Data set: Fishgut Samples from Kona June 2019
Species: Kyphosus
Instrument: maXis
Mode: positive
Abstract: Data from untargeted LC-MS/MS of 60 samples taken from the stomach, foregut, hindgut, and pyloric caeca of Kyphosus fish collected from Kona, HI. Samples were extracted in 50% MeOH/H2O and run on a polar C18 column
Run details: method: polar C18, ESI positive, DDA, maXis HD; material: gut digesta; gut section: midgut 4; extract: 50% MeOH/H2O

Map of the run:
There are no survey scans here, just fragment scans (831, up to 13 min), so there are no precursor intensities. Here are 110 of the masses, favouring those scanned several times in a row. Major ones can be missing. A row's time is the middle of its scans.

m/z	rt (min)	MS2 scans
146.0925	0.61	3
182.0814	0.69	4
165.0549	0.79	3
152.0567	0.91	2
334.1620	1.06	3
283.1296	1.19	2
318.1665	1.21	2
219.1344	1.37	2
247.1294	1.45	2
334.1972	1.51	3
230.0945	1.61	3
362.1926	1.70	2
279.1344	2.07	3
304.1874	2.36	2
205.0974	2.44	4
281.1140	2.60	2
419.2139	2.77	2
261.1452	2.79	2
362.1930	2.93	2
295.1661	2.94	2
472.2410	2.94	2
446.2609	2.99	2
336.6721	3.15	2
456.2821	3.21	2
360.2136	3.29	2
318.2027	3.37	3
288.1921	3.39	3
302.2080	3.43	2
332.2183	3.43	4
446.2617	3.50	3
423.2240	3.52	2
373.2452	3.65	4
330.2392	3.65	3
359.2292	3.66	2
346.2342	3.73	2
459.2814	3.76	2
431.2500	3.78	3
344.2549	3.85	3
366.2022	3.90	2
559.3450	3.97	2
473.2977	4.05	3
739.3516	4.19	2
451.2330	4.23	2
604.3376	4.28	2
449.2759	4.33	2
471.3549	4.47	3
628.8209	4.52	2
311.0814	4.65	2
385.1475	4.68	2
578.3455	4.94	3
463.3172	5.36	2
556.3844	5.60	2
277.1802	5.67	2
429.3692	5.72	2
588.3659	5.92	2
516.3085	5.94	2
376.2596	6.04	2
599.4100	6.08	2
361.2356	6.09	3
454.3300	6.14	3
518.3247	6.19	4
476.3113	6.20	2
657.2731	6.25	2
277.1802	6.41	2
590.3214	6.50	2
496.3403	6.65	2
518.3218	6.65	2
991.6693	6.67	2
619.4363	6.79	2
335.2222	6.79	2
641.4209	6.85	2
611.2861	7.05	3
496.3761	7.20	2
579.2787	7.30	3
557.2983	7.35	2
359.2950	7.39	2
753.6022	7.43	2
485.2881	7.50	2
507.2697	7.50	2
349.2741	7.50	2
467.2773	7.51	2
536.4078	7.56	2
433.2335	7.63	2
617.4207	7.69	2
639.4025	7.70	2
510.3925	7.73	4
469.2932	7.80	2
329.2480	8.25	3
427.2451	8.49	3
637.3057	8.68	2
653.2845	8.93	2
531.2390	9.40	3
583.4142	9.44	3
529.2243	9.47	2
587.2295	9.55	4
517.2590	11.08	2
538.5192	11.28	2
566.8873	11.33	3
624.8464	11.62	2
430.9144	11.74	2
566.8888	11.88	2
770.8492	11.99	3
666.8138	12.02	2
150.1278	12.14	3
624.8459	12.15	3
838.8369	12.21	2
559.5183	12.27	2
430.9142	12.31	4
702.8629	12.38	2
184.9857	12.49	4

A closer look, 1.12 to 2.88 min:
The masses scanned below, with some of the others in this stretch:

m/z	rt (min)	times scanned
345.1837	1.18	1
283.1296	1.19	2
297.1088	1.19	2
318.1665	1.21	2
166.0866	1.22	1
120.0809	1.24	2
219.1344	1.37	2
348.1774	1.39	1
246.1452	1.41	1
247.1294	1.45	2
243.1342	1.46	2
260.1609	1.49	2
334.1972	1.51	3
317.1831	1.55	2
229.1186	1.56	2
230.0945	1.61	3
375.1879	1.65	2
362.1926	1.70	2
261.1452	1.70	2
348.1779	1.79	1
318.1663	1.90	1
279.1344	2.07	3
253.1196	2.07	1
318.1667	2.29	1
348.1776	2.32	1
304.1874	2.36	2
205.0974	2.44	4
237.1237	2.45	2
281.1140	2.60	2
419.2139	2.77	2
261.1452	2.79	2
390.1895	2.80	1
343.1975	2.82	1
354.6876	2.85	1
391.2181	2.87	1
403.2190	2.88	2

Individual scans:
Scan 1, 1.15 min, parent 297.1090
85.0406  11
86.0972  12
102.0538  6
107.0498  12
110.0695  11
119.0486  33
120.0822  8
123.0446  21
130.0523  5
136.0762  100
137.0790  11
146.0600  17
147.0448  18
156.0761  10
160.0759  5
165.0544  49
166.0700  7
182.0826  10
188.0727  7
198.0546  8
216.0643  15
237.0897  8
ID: Tentatively Aspartyltyrosine, NC(CC(=O)O)C(=O)NC(Cc1ccc(O)cc1)C(=O)O or a related isomer (C13H16N2O6, [M+H]+). Class: Carboxylic acids and derivatives.
Peaks:
  85.0406 C3H5N2O+
  86.0972 C5H12N+
  107.0498 C7H7O+ loss of C6H10N2O5
  119.0486 C8H7O+ loss of C5H10N2O5
  123.0446 C7H7O2+ loss of C6H10N2O4
  136.0762 C8H10NO+ loss of C5H7NO5
  146.0600 C9H8NO+ loss of C4H9NO5
  147.0448 C9H7O2+ loss of C4H10N2O4
  160.0759 C10H10NO+ loss of C3H7NO5
  165.0544 C9H9O3+ loss of C4H8N2O3
  198.0546 C12H8NO2+

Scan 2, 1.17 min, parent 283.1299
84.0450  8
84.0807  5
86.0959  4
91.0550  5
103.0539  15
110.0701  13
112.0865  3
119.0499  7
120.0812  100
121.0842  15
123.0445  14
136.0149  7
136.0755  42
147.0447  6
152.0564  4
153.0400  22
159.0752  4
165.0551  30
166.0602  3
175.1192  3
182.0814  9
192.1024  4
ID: Ion C13H19N2O5+, likely [M+H]+ of C13H18N2O5; structure open. Class: Carboxylic acids and derivatives.
Possible structures for C13H18N2O5 [M+H]+ (probability):
  0.11 Thr-Tyr, CC(O)C(N)C(=O)NC(Cc1ccc(O)cc1)C(=O)O
  0.89 something else
Peaks:
  84.0450 C4H6NO+ loss of C9H13NO4
  84.0807 C5H10N+ loss of C8H9NO5
  91.0550 C7H7+ loss of C6H12N2O5
  103.0539 C8H7+ loss of C5H12N2O5
  119.0499 C8H7O+ loss of C5H12N2O4
  123.0445 C7H7O2+ loss of C6H12N2O3
  136.0755 C8H10NO+ loss of C5H9NO4
  147.0447 C9H7O2+ loss of C4H12N2O3
  165.0551 C9H9O3+ loss of C4H10N2O2
  182.0814 C9H12NO3+ loss of C4H7NO2

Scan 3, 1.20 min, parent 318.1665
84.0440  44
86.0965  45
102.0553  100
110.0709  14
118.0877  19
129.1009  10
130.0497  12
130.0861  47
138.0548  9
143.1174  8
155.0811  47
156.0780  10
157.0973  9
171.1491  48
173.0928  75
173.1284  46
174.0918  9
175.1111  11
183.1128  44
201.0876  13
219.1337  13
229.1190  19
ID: Ion C13H24N3O6+, likely [M+H]+ of C13H23N3O6; structure open.
Possible structures for C13H23N3O6 [M+H]+ (probability):
  0.12 Glu-Ala-Val, CC(NC(=O)C(N)CCC(=O)O)C(=O)NC(C(=O)O)C(C)C
  0.03 Ala-Glu-Val, CC(N)C(=O)NC(CCC(=O)O)C(=O)NC(C(=O)O)C(C)C
  0.85 something else
Peaks:
  84.0440 C4H6NO+
  86.0965 C5H12N+
  102.0553 C4H8NO2+
  110.0709 C5H8N3+
  130.0497 C5H8NO3+ loss of C8H16N2O3
  130.0861 C6H12NO2+ loss of C7H12N2O4
  138.0548 C7H8NO2+ loss of C6H16N2O4
  143.1174 C7H15N2O+ loss of C6H9NO5
  155.0811 C7H11N2O2+ loss of C6H13NO4
  157.0973 C7H13N2O2+ loss of C6H11NO4
  171.1491 C9H19N2O+ loss of C4H5NO5
  173.0928 C7H13N2O3+ loss of C6H11NO3
  173.1284 C8H17N2O2+ loss of C5H7NO4
  174.0918 C11H12NO+
  175.1111 C12H15O+
  183.1128 C9H15N2O2+ loss of C4H9NO4
  201.0876 C8H13N2O4+ loss of C5H11NO2
  219.1337 C9H19N2O4+ loss of C4H5NO2
  229.1190 C10H17N2O4+ loss of C3H7NO2

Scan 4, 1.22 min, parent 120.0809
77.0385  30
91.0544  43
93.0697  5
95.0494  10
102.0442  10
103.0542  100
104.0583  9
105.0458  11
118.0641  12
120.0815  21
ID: The ion is C8H10N+. Possibly formed in the source.
Peaks:
  77.0385 C6H5+ loss of C2H5N
  91.0544 C7H7+ loss of CH3N
  93.0697 C7H9+ loss of HCN
  103.0542 C8H7+ loss of NH3

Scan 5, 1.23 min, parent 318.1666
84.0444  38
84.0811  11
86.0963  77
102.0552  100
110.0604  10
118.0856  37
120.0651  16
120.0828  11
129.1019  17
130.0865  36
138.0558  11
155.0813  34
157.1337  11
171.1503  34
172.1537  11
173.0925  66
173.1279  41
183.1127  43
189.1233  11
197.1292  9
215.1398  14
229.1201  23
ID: Ion C13H24N3O6+, likely [M+H]+ of C13H23N3O6; structure open.
Possible structures for C13H23N3O6 [M+H]+ (probability):
  0.12 Glu-Ala-Val, CC(NC(=O)C(N)CCC(=O)O)C(=O)NC(C(=O)O)C(C)C
  0.03 Ala-Glu-Val, CC(N)C(=O)NC(CCC(=O)O)C(=O)NC(C(=O)O)C(C)C
  0.85 something else
Peaks:
  84.0444 C4H6NO+
  84.0811 C5H10N+
  86.0963 C5H12N+
  102.0552 C4H8NO2+
  110.0604 C6H8NO+
  118.0856 C5H12NO2+
  129.1019 C6H13N2O+ loss of C7H11NO5
  130.0865 C6H12NO2+ loss of C7H12N2O4
  138.0558 C7H8NO2+ loss of C6H16N2O4
  155.0813 C7H11N2O2+ loss of C6H13NO4
  157.1337 C8H17N2O+ loss of C5H7NO5
  171.1503 C9H19N2O+ loss of C4H5NO5
  173.0925 C7H13N2O3+ loss of C6H11NO3
  173.1279 C8H17N2O2+ loss of C5H7NO4
  183.1127 C9H15N2O2+ loss of C4H9NO4
  189.1233 C8H17N2O3+ loss of C5H7NO3
  197.1292 C10H17N2O2+ loss of C3H7NO4
  215.1398 C10H19N2O3+ loss of C3H5NO3
  229.1201 C13H15N3O+•

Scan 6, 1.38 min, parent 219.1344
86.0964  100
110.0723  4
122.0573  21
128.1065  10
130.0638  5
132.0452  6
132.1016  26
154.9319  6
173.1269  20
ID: Ion C9H19N2O4+, likely [M+H]+ of C9H18N2O4; structure open. Class: Carboxylic acids and derivatives.
Peaks:
  86.0964 C5H12N+ loss of C4H7NO4
  128.1065 C7H14NO+ loss of C2H5NO3
  132.1016 C6H14NO2+ loss of C3H5NO2

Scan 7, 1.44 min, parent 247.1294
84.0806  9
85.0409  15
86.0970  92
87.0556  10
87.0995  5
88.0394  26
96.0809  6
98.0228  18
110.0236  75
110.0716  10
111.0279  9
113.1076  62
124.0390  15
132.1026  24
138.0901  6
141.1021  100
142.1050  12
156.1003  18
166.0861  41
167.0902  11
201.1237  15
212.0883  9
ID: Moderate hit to aspartylleucine, CC(C)CC(NC(=O)C(N)CC(=O)O)C(=O)O; C10H18N2O5 as [M+H]+. The formula is firmer than the structure. Class: Organic acids and derivatives > Carboxylic acids and derivatives.
Peaks:
  84.0806 C5H10N+ loss of C5H9NO5
  86.0970 C5H12N+ loss of C5H7NO5
  87.0556 C3H7N2O+ loss of C7H12O4
  88.0394 C3H6NO2+ loss of C7H13NO3
  98.0228 C4H4NO2+ loss of C6H15NO3
  110.0236 C5H4NO2+
  113.1076 C6H13N2+ loss of C4H6O5
  124.0390 C6H6NO2+
  132.1026 C6H14NO2+ loss of C4H5NO3
  141.1021 C7H13N2O+ loss of C3H6O4
  166.0861 C9H12NO2+
  201.1237 C9H17N2O3+ loss of CH2O2

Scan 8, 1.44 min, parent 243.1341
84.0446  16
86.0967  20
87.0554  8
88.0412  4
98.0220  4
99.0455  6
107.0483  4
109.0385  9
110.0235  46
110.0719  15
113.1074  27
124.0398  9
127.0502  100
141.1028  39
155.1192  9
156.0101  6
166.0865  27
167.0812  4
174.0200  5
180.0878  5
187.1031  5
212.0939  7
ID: Best ion formula, uncertain: C11H19N2O4+.
Peaks:
  84.0446 C4H6NO+ loss of C7H13NO3
  86.0967 C5H12N+ loss of C6H7NO4
  87.0554 C3H7N2O+ loss of C8H12O3
  107.0483 C7H7O+ loss of C4H12N2O3
  110.0235 C5H4NO2+ loss of C6H15NO2
  113.1074 C6H13N2+ loss of C5H6O4
  124.0398 C6H6NO2+ loss of C5H13NO2
  127.0502 C5H7N2O2+ loss of C6H12O2
  141.1028 C7H13N2O+ loss of C4H6O3
  166.0865 C9H12NO2+ loss of C2H7NO2

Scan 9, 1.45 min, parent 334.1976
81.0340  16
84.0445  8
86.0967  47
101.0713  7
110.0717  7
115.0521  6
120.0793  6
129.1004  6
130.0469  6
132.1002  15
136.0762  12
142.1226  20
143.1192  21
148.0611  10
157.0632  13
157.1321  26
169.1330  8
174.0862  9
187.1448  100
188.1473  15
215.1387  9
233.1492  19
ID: Best ion formula, uncertain: C14H28N3O6+.
Possible structures for C14H27N3O6 [M+H]+ (probability):
  0.21 Thr-Ile-Thr, CCC(C)C(NC(=O)C(N)C(C)O)C(=O)NC(C(=O)O)C(C)O
  0.12 Thr-Thr-Ile, CCC(C)C(NC(=O)C(NC(=O)C(N)C(C)O)C(C)O)C(=O)O
  0.05 Thr-Leu-Thr, CC(C)CC(NC(=O)C(N)C(C)O)C(=O)NC(C(=O)O)C(C)O
  0.62 something else
Peaks:
  81.0340 C5H5O+
  84.0445 C4H6NO+
  86.0967 C5H12N+
  101.0713 C4H9N2O+
  110.0717 C5H8N3+
  136.0762 C8H10NO+
  142.1226 C8H16NO+ loss of C6H12N2O5
  148.0611 C5H10NO4+ loss of C9H18N2O2
  157.0632 C9H7N3+•
  169.1330 C9H17N2O+ loss of C5H11NO5
  187.1448 C9H19N2O2+ loss of C5H9NO4
  215.1387 C10H19N2O3+ loss of C4H9NO3
  233.1492 C10H21N2O4+ loss of C4H7NO2

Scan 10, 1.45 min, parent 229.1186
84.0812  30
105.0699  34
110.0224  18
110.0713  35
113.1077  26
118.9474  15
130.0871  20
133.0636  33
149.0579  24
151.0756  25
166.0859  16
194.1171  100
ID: Best ion formula, uncertain: C10H17N2O4+. Another ion of the same compound would help confirm this.

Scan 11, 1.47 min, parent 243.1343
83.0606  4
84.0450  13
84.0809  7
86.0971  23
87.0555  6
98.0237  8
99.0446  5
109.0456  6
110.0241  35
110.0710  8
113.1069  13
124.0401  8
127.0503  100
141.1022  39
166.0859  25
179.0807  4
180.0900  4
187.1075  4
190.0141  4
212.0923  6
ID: Best ion formula, uncertain: C11H19N2O4+.
Peaks:
  84.0450 C4H6NO+ loss of C7H13NO3
  84.0809 C5H10N+ loss of C6H9NO4
  86.0971 C5H12N+ loss of C6H7NO4
  87.0555 C3H7N2O+ loss of C8H12O3
  98.0237 C4H4NO2+ loss of C7H15NO2
  99.0446 C5H7O2+ loss of C6H12N2O2
  110.0241 C5H4NO2+ loss of C6H15NO2
  113.1069 C6H13N2+ loss of C5H6O4
  124.0401 C6H6NO2+ loss of C5H13NO2
  127.0503 C5H7N2O2+ loss of C6H12O2
  141.1022 C7H13N2O+ loss of C4H6O3
  166.0859 C9H12NO2+ loss of C2H7NO2
  187.1075 C8H15N2O3+ loss of C3H4O
  212.0923 C10H14NO4+ loss of CH5N

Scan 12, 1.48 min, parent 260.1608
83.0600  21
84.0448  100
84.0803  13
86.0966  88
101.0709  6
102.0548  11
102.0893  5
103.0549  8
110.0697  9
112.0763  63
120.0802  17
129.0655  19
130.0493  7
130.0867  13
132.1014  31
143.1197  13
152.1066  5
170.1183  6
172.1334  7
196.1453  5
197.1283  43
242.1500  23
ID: Tentatively Gln-Leu, CC(C)CC(NC(=O)C(N)CCC(N)=O)C(=O)O or a related isomer (C11H21N3O4, [M+H]+). Class: Carboxylic acids and derivatives.
Peaks:
  83.0600 C4H7N2+ loss of C7H15NO4
  84.0448 C4H6NO+ loss of C7H16N2O3
  84.0803 C5H10N+ loss of C6H12N2O4
  86.0966 C5H12N+ loss of C6H10N2O4
  101.0709 C4H9N2O+ loss of C7H13NO3
  102.0548 C4H8NO2+ loss of C7H14N2O2
  103.0549 C8H7+
  112.0763 C6H10NO+ loss of C5H12N2O3
  129.0655 C5H9N2O2+ loss of C6H13NO2
  130.0493 C5H8NO3+ loss of C6H14N2O
  130.0867 C6H12NO2+ loss of C5H10N2O2
  132.1014 C6H14NO2+ loss of C5H8N2O2
  152.1066 C9H14NO+ loss of C2H8N2O3
  170.1183 C9H16NO2+ loss of C2H6N2O2
  172.1334 C9H18NO2+ loss of C2H4N2O2
  196.1453 C10H18N3O+ loss of CH2O2 + H2O
  197.1283 C10H17N2O2+ loss of CH5NO2
  242.1500 C11H20N3O3+ loss of H2O

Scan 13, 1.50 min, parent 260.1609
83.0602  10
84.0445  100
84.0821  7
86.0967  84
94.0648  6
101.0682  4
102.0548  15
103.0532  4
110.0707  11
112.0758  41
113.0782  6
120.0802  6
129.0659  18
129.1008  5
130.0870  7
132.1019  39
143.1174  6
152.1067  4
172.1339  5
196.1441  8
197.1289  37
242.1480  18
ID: Tentatively Gln-Leu, CC(C)CC(NC(=O)C(N)CCC(N)=O)C(=O)O or a related isomer (C11H21N3O4, [M+H]+). Class: Carboxylic acids and derivatives.
Peaks:
  83.0602 C4H7N2+ loss of C7H15NO4
  84.0445 C4H6NO+ loss of C7H16N2O3
  86.0967 C5H12N+ loss of C6H10N2O4
  94.0648 C6H8N+ loss of C5H14N2O4
  102.0548 C4H8NO2+ loss of C7H14N2O2
  110.0707 C5H8N3+ loss of C6H14O4
  112.0758 C6H10NO+ loss of C5H12N2O3
  129.0659 C5H9N2O2+ loss of C6H13NO2
  130.0870 C6H12NO2+ loss of C5H10N2O2
  132.1019 C6H14NO2+ loss of C5H8N2O2
  143.1174 C7H15N2O+ loss of C4H7NO3
  152.1067 C9H14NO+ loss of C2H8N2O3
  172.1339 C9H18NO2+ loss of C2H4N2O2
  196.1441 C10H18N3O+ loss of CH2O2 + H2O
  197.1289 C10H17N2O2+ loss of CH5NO2

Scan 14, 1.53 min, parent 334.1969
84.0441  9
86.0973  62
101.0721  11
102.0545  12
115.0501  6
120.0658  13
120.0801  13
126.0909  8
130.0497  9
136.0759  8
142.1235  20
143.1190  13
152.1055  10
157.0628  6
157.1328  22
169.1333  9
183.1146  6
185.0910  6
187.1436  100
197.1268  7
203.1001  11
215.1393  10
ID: Ion C14H28N3O6+, likely [M+H]+ of C14H27N3O6; structure open.
Possible structures for C14H27N3O6 [M+H]+ (probability):
  0.14 Leu-Thr-Thr, CC(C)CC(N)C(=O)NC(C(=O)NC(C(=O)O)C(C)O)C(C)O
  0.09 Ile-Thr-Thr, CCC(C)C(N)C(=O)NC(C(=O)NC(C(=O)O)C(C)O)C(C)O
  0.77 something else
Peaks:
  84.0441 C4H6NO+
  86.0973 C5H12N+
  102.0545 C4H8NO2+
  115.0501 C4H7N2O2+
  126.0909 C7H12NO+
  130.0497 C5H8NO3+
  136.0759 C8H10NO+
  142.1235 C8H16NO+ loss of C6H12N2O5
  157.1328 C8H17N2O+ loss of C6H11NO5
  169.1333 C9H17N2O+ loss of C5H11NO5
  187.1436 C9H19N2O2+ loss of C5H9NO4
  215.1393 C10H19N2O3+ loss of C4H9NO3

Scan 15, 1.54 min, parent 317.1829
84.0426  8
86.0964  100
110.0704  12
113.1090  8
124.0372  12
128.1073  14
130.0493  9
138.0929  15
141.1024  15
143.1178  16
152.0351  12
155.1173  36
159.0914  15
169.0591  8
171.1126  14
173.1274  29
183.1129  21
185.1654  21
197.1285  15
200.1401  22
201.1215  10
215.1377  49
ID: Low-mass fragments fit 171.1126 C8H15N2O2+, 143.1178 C7H15N2O+, 141.1024 C7H13N2O+, 128.1073 C7H14NO+, 86.0964 C5H12N+. Often a marker: 86.0964 (leucine or isoleucine immonium); isomers are possible. Formula: undetermined. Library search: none.

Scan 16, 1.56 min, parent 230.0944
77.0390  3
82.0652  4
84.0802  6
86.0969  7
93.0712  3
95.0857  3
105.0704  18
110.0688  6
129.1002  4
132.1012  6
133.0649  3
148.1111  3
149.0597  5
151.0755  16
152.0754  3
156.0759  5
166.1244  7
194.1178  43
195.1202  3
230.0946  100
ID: Best ion formula, uncertain: C11H17ClNO2+.
Peaks:
  77.0390 C6H5+ loss of C5H12ClNO2
  82.0652 C5H8N+ loss of C6H9ClO2
  84.0802 C5H10N+ loss of C6H7ClO2
  86.0969 C5H12N+ loss of C6H5ClO2
  95.0857 C7H11+ loss of C4H6ClNO2
  105.0704 C8H9+ loss of C3H8ClNO2
  132.1012 C6H14NO2+ loss of C5H3Cl
  133.0649 C9H9O+
  151.0755 C9H11O2+ loss of C2H6ClN
  194.1178 C11H16NO2+ loss of HCl
  230.0946 C11H17ClNO2+ (precursor)

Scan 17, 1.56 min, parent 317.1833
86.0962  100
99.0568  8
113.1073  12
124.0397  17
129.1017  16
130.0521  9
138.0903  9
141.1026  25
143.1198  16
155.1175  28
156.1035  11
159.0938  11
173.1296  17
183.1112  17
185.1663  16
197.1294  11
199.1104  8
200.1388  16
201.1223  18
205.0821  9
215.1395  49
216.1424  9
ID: Low-mass fragments fit 141.1026 C7H13N2O+, 124.0397 C6H6NO2+, 113.1073 C6H13N2+, 86.0962 C5H12N+. Often a marker: 86.0962 (leucine or isoleucine immonium); isomers are possible. Formula: undetermined. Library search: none.

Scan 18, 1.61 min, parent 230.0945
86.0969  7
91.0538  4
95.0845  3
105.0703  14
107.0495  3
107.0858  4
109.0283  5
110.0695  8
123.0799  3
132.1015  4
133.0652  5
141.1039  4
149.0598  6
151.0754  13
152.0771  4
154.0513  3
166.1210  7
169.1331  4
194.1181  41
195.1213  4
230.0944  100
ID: Best ion formula, uncertain: C11H17ClNO2+.
Peaks:
  86.0969 C5H12N+ loss of C6H5ClO2
  91.0538 C7H7+ loss of C4H10ClNO2
  105.0703 C8H9+ loss of C3H8ClNO2
  107.0495 C7H7O+ loss of C4H10ClNO
  107.0858 C8H11+ loss of C3H6ClNO2
  109.0283 C6H5O2+ loss of C5H12ClN
  123.0799 C8H11O+ loss of C3H6ClNO
  132.1015 C6H14NO2+ loss of C5H3Cl
  133.0652 C9H9O+
  151.0754 C9H11O2+ loss of C2H6ClN
  194.1181 C11H16NO2+ loss of HCl
  230.0944 C11H17ClNO2+ (precursor)

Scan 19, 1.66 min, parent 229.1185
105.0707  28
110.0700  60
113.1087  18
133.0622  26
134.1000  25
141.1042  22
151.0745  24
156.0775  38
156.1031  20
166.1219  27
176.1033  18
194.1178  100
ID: Best ion formula, uncertain: C10H17N2O4+. Another ion of the same compound would help confirm this.

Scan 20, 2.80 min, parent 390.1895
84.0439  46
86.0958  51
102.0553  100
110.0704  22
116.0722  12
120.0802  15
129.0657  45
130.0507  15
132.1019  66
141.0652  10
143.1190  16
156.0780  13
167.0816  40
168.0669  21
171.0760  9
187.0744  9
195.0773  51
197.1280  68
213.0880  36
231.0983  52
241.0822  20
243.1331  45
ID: Tentatively Glu-Glu-Ile, CCC(C)C(NC(=O)C(CCC(=O)O)NC(=O)C(N)CCC(=O)O)C(=O)O or a related isomer (C16H27N3O8, [M+H]+).
Peaks:
  84.0439 C4H6NO+
  86.0958 C5H12N+
  102.0553 C4H8NO2+
  110.0704 C5H8N3+
  129.0657 C5H9N2O2+
  130.0507 C5H8NO3+
  132.1019 C6H14NO2+
  141.0652 C6H9N2O2+
  167.0816 C8H11N2O2+
  171.0760 C7H11N2O3+
  195.0773 C9H11N2O3+ loss of C7H17NO5
  197.1280 C10H17N2O2+ loss of C6H11NO6
  213.0880 C9H13N2O4+ loss of C7H15NO4
  231.0983 C9H15N2O5+ loss of C7H13NO3
  241.0822 C10H13N2O5+ loss of C6H15NO3

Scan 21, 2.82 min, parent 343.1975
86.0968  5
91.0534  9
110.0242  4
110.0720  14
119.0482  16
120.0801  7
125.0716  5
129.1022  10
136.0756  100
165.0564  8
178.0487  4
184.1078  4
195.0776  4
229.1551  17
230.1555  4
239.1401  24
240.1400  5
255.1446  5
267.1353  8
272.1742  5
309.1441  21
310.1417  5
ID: Best ion formula, uncertain: C15H27N4O5+. This scan alone may not settle the call.
Peaks:
  86.0968 C5H12N+
  91.0534 C7H7+
  110.0242 C5H4NO2+
  110.0720 C5H8N3+
  119.0482 C6H5N3+•
  125.0716 C6H9N2O+
  129.1022 C6H13N2O+
  136.0756 C8H10NO+
  184.1078 C8H14N3O2+ loss of C7H13NO3
  229.1551 C11H21N2O3+ loss of C4H6N2O2
  239.1401 C12H19N2O3+ loss of C3H8N2O2
  255.1446 C11H19N4O3+ loss of C4H8O2

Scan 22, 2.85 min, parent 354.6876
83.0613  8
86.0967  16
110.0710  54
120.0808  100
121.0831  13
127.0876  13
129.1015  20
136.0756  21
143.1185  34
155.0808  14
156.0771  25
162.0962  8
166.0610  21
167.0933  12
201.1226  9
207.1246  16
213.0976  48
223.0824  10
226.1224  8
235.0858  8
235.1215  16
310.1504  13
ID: Low-mass fragments fit 143.1185 C7H15N2O+, 136.0756 C8H10NO+, 110.0710 C5H8N3+, 86.0967 C5H12N+. Often a marker: 136.0756 (tyrosine immonium), 110.0710 (histidine immonium), 86.0967 (leucine or isoleucine immonium); isomers are possible. Formula: undetermined. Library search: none.

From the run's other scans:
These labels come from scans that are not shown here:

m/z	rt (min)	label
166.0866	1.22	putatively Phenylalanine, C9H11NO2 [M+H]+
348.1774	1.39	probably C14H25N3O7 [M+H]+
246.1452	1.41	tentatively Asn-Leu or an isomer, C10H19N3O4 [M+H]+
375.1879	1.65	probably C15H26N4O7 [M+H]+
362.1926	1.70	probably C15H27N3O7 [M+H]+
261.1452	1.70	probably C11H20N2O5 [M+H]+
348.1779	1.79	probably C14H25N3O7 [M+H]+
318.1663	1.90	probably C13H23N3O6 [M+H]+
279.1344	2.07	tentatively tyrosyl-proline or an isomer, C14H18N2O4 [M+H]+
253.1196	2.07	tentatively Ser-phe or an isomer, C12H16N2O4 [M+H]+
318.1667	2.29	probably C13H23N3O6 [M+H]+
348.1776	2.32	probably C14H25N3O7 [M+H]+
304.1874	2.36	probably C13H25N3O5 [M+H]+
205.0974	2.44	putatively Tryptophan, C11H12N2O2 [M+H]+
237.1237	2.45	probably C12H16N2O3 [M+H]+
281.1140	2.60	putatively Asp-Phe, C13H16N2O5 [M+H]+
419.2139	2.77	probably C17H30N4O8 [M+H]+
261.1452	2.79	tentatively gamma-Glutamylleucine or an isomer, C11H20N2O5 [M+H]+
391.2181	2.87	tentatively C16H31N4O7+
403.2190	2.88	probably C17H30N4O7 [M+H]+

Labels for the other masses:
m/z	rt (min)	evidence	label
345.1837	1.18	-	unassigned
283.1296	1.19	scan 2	probably C13H18N2O5 [M+H]+
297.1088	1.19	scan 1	tentatively Aspartyltyrosine or an isomer, C13H16N2O6 [M+H]+
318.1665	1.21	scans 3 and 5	probably C13H23N3O6 [M+H]+
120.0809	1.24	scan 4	C8H10N+
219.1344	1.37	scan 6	probably C9H18N2O4 [M+H]+
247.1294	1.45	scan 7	tentatively aspartylleucine or an isomer, C10H18N2O5 [M+H]+
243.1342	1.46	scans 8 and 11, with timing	probably [M+H-NH3]+ of the molecule that gives 260.1609 (tentatively Gln-Leu or an isomer)
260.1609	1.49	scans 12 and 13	tentatively Gln-Leu or an isomer, C11H21N3O4 [M+H]+
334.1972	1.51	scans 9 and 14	probably C14H27N3O6 [M+H]+
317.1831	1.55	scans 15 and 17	unassigned
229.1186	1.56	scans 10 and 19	tentatively C10H17N2O4+
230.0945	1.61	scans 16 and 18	tentatively C11H17ClNO2+
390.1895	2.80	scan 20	tentatively Glu-Glu-Ile or an isomer, C16H27N3O8 [M+H]+
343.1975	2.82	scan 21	tentatively C15H27N4O5+
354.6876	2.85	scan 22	unassigned

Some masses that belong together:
- At 1.49 min, 2 masses probably come from one molecule, tentatively Gln-Leu or an isomer (C11H21N3O4): 260.1609 [M+H]+ and 243.1342 [M+H-NH3]+.